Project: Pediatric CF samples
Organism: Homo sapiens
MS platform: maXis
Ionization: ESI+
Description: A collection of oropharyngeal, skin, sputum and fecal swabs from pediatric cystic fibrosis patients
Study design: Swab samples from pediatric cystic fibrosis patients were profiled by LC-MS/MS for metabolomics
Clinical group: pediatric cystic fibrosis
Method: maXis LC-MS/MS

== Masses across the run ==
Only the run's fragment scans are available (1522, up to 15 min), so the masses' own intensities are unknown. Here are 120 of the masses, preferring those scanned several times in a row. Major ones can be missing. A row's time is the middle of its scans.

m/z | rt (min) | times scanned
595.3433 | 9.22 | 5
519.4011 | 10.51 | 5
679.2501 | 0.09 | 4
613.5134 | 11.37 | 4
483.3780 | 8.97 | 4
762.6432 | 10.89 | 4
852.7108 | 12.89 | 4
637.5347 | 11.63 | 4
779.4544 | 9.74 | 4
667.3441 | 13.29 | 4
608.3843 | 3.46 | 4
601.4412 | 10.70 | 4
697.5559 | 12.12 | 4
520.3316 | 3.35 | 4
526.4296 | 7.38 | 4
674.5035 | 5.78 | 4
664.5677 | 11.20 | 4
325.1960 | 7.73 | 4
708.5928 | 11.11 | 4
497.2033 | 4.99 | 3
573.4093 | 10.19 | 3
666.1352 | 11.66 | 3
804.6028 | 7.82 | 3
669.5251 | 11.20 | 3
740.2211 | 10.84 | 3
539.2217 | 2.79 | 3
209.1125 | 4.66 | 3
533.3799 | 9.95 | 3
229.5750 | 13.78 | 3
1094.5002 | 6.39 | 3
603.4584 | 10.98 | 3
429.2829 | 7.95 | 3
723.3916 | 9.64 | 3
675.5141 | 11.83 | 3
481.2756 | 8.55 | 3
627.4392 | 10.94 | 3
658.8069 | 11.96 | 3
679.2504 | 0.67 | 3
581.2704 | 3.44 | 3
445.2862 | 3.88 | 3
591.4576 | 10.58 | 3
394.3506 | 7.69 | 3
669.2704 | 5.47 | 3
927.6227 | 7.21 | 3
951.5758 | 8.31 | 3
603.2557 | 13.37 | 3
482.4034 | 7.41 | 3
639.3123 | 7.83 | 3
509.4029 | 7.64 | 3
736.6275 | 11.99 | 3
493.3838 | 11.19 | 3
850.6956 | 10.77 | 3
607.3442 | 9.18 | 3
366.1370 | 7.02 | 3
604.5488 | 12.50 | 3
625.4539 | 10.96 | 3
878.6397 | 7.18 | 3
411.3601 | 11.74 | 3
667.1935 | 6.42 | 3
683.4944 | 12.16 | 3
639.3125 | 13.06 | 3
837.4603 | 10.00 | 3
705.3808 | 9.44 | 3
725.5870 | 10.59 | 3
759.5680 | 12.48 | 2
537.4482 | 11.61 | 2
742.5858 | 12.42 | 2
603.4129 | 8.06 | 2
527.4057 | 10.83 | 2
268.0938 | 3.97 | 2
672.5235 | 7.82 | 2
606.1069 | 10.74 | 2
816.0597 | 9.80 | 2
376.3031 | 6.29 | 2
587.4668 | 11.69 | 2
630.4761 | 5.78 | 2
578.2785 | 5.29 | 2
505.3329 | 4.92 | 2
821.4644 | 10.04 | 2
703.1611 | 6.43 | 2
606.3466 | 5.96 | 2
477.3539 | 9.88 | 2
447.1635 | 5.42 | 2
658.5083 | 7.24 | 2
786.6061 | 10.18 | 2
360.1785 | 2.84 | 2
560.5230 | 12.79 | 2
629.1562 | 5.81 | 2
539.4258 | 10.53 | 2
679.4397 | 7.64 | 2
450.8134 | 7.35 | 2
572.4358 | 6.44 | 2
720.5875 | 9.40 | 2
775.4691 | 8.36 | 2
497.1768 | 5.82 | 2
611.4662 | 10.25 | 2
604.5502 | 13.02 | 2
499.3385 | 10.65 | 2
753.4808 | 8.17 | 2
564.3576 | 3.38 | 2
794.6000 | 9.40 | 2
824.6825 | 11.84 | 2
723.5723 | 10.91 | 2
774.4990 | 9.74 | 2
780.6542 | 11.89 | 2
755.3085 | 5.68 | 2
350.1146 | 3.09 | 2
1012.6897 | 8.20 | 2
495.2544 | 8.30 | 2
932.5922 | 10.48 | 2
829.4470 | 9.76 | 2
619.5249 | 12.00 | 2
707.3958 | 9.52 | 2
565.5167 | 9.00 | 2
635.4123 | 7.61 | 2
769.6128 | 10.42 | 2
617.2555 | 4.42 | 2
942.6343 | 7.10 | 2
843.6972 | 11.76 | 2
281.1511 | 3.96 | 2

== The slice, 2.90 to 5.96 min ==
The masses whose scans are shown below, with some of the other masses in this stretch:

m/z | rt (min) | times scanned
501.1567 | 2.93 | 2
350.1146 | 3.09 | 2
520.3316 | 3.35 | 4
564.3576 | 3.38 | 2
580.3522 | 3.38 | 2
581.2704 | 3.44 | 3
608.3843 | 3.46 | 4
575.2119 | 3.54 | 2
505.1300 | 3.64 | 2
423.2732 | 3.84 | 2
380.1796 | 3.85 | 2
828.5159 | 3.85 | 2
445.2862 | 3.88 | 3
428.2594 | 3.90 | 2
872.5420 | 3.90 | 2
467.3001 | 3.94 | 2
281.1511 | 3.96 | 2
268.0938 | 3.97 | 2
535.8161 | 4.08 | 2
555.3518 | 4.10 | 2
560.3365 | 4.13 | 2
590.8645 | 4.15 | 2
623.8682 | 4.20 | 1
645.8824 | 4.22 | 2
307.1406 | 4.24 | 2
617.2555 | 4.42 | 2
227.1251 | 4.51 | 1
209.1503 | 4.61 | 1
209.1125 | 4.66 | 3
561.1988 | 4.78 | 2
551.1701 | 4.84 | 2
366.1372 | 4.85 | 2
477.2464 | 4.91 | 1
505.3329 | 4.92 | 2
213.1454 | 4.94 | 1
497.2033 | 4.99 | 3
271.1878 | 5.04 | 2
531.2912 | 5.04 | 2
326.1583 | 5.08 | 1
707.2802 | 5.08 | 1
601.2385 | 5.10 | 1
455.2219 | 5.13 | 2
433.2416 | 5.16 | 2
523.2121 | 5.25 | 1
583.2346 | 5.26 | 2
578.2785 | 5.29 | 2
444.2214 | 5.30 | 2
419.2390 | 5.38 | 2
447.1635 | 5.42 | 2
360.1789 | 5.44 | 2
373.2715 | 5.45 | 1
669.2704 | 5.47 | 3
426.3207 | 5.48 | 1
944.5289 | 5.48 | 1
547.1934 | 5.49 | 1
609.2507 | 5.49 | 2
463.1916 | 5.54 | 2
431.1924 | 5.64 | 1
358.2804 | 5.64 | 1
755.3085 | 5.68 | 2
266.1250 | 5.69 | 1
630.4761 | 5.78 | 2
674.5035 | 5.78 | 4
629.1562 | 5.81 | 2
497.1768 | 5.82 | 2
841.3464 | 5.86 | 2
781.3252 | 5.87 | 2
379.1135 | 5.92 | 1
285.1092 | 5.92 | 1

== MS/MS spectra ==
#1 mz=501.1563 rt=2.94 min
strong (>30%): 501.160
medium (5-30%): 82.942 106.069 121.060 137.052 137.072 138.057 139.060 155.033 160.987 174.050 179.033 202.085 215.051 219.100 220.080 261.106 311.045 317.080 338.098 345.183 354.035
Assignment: Ion formula C20H30NaO13+; adduct and structure open. Another ion of the same compound would help confirm this.

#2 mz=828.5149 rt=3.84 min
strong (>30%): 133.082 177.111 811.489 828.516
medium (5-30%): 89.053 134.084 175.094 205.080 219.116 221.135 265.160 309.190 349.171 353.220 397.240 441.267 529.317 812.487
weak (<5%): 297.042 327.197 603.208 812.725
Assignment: Losses from the precursor: NH3 to 811.489. Ion formula probably C36H78NO19+. A better scan would help confirm this.

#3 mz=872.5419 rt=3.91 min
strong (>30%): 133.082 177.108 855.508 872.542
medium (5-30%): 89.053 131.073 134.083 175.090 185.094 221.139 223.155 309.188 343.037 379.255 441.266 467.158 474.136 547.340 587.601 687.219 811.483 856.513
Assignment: Ion formula probably C38H82NO20+. A better scan would help confirm this.

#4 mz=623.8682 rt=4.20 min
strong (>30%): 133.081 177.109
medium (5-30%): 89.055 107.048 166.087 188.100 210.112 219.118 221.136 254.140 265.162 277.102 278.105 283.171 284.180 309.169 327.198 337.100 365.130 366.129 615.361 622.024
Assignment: Unknown.

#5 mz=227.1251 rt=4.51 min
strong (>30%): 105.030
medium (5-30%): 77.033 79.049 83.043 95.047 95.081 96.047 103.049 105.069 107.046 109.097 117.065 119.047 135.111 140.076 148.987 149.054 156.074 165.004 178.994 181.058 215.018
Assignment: Ion formula probably C10H20NaO4+. Another ion of the same compound would help confirm this. Much of the strong signal is not assigned to this ion.

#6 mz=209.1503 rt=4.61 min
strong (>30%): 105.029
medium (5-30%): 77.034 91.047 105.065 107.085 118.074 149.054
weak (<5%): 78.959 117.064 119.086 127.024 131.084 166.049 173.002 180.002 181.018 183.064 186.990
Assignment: By mass alone: 105.065 C3H9N2O2+.

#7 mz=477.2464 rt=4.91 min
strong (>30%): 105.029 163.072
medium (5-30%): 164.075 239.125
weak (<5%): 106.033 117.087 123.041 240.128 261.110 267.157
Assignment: Ion formula probably C26H37O8+. Another ion of the same compound would help confirm this. Much of the strong signal is not assigned to this ion.

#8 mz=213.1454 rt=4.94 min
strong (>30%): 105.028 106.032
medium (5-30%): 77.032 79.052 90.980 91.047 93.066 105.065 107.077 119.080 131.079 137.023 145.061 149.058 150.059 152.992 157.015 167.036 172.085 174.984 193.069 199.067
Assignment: Unassigned.

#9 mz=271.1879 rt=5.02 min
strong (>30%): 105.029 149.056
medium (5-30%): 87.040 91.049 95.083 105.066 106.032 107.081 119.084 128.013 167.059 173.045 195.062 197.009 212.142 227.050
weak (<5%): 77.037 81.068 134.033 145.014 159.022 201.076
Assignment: By mass alone: 107.081 C3H11N2O2+.

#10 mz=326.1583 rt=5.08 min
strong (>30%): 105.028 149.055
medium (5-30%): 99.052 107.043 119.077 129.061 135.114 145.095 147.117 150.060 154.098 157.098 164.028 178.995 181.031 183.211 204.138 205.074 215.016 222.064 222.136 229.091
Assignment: Ion formula probably C16H24NO6+. Another ion of the same compound would help confirm this. Much of the strong signal is not assigned to this ion.

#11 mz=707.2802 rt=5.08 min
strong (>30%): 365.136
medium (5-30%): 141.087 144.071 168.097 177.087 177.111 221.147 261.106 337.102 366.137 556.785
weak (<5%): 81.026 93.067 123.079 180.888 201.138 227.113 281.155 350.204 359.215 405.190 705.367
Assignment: Ion formula probably C40H44NaO10+. (p = 0.58)

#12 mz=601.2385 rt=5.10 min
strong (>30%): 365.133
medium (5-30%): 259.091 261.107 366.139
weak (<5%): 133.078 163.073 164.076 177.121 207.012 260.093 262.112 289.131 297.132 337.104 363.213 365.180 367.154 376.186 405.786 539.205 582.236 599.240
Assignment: Ion formula probably C33H38NaO9+. (p = 0.50)

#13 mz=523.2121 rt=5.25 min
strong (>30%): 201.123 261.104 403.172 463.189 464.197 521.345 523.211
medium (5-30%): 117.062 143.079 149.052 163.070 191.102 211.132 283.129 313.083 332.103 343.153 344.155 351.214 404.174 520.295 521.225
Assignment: Losses from the precursor: C2H4O2 to 463.189.

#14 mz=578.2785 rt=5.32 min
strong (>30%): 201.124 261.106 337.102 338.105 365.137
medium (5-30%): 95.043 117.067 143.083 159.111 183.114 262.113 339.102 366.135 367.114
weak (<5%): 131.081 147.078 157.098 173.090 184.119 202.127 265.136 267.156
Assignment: Ion formula probably C26H44NO13+. Another ion of the same compound would help confirm this.

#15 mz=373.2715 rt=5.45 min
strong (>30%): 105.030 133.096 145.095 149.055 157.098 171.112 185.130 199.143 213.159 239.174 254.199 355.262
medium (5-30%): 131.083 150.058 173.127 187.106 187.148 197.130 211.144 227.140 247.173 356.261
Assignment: Losses from the precursor: H2O to 355.262. Ion formula C24H37O3+; adduct and structure open. Much of the strong signal is not assigned to this ion.

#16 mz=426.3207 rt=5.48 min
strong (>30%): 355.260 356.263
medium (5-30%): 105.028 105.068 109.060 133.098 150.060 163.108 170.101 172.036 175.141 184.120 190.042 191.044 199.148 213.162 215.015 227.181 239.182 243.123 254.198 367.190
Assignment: Ion formula probably C24H44NO5+. Much of the strong signal is not assigned to this ion.

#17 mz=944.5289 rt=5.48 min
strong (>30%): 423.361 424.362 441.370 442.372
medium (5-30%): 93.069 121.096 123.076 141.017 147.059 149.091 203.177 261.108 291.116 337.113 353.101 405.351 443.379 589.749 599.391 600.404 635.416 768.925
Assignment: By mass alone: 149.091 C5H13N2O3+, 121.096 C4H13N2O2+.

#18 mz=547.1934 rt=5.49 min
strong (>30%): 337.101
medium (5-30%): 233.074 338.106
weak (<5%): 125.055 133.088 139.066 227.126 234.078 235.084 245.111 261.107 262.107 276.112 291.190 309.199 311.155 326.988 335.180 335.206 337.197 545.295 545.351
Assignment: Ranked ion formulas (unconfirmed): C23H35N2O11S+, score 0.14.

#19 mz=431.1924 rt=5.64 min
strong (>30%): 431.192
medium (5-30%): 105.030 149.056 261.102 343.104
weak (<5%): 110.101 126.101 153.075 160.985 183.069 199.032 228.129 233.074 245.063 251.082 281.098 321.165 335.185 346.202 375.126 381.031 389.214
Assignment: By mass alone: 126.101 C6H12N3+.

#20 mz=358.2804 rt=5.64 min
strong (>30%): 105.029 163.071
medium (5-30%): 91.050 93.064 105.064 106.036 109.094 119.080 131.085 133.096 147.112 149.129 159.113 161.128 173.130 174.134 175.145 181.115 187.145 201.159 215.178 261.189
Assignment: By mass alone: 174.134 C6H16N5O+, 147.112 C6H15N2O2+, 131.085 C10H11+.

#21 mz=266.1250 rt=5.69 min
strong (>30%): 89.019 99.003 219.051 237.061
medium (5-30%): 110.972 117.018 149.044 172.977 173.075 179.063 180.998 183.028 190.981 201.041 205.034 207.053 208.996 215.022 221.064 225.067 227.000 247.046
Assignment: Losses from the precursor: C3H9N to 207.053. By mass alone: 117.018 C4H5O4+.

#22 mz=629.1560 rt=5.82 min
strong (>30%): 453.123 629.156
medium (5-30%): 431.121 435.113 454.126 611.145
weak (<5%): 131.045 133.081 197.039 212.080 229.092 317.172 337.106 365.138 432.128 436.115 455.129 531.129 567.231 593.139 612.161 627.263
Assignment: Losses from the precursor: C6H8O6 to 453.123. Ranked ion formulas (unconfirmed): C22H34N2O17P+, score 0.09.

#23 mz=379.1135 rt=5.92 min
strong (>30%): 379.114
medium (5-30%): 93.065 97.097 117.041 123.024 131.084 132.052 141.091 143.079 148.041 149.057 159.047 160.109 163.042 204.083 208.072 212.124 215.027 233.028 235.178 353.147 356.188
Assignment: Ion formula probably C20H20NaO6+. Another ion of the same compound would help confirm this.

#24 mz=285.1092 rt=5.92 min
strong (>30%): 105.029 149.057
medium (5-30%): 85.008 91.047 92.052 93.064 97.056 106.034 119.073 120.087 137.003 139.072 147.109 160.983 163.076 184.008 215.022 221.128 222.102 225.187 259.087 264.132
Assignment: Ion formula probably C15H18NaO4+. Much of the strong signal is not assigned to this ion.

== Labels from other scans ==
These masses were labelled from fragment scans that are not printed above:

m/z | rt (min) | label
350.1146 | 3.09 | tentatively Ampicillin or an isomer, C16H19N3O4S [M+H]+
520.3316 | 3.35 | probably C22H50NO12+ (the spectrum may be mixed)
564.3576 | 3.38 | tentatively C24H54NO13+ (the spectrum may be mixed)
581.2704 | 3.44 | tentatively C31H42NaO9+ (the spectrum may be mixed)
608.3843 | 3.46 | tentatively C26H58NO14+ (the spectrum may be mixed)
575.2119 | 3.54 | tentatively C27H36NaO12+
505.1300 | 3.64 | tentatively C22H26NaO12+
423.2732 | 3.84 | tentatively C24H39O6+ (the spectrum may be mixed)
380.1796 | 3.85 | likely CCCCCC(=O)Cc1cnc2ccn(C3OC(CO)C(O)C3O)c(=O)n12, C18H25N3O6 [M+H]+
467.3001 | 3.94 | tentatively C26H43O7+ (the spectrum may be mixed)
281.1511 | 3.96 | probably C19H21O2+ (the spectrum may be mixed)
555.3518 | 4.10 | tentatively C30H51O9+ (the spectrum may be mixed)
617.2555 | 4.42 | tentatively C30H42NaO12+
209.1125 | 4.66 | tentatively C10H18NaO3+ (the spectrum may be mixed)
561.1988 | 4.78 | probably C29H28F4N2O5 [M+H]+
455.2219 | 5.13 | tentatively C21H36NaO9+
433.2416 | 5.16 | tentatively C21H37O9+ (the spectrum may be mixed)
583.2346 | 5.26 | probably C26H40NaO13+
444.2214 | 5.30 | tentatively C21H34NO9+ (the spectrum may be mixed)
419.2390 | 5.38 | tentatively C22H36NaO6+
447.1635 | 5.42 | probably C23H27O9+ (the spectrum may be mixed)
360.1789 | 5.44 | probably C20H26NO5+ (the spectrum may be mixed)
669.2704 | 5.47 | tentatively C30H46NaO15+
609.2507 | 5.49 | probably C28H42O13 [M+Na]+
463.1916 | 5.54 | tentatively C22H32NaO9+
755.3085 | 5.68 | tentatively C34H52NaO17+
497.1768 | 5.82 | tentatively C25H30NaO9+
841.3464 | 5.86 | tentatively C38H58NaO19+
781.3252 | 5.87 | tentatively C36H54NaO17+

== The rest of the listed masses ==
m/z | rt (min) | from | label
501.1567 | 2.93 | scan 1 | probably C20H30NaO13+
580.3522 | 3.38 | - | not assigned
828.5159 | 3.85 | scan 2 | tentatively C36H78NO19+
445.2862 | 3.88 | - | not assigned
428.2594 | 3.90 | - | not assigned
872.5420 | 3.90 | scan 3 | tentatively C38H82NO20+
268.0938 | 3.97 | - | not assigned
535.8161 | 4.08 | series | probably an ethoxylated polymer, in a series 44.026 Da apart in neutral mass
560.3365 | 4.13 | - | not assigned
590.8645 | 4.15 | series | probably an ethoxylated polymer, in a series 44.026 Da apart in neutral mass
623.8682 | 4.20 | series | probably an ethoxylated polymer, in a series 44.026 Da apart in neutral mass
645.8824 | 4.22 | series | probably an ethoxylated polymer, in a series 44.026 Da apart in neutral mass
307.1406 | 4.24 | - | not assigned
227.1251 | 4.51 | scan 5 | tentatively C10H20NaO4+ (the spectrum may be mixed)
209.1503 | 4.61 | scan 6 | not assigned
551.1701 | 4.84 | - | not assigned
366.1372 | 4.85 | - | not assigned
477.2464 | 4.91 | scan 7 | tentatively C26H37O8+ (the spectrum may be mixed)
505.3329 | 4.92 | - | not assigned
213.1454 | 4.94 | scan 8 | not assigned
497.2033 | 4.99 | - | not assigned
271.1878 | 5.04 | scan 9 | not assigned
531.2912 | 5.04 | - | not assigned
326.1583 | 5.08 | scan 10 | tentatively C16H24NO6+ (the spectrum may be mixed)
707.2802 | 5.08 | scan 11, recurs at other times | tentatively C40H44NaO10+ (perhaps background, or a peak's tail)
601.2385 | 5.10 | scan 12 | tentatively C33H38NaO9+
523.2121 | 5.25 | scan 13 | not assigned
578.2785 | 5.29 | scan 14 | tentatively C26H44NO13+
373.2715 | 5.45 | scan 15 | probably C24H37O3+ (the spectrum may be mixed)
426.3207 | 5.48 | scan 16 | tentatively C24H44NO5+ (the spectrum may be mixed)
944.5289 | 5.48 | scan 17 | not assigned
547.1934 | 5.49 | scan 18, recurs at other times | not assigned (perhaps background, or a peak's tail)
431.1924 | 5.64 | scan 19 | not assigned
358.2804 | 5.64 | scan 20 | not assigned
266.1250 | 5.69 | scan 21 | not assigned
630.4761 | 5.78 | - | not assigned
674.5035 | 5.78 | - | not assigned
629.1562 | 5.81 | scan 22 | not assigned
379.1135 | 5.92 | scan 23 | tentatively C20H20NaO6+
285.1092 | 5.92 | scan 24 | tentatively C15H18NaO4+ (the spectrum may be mixed)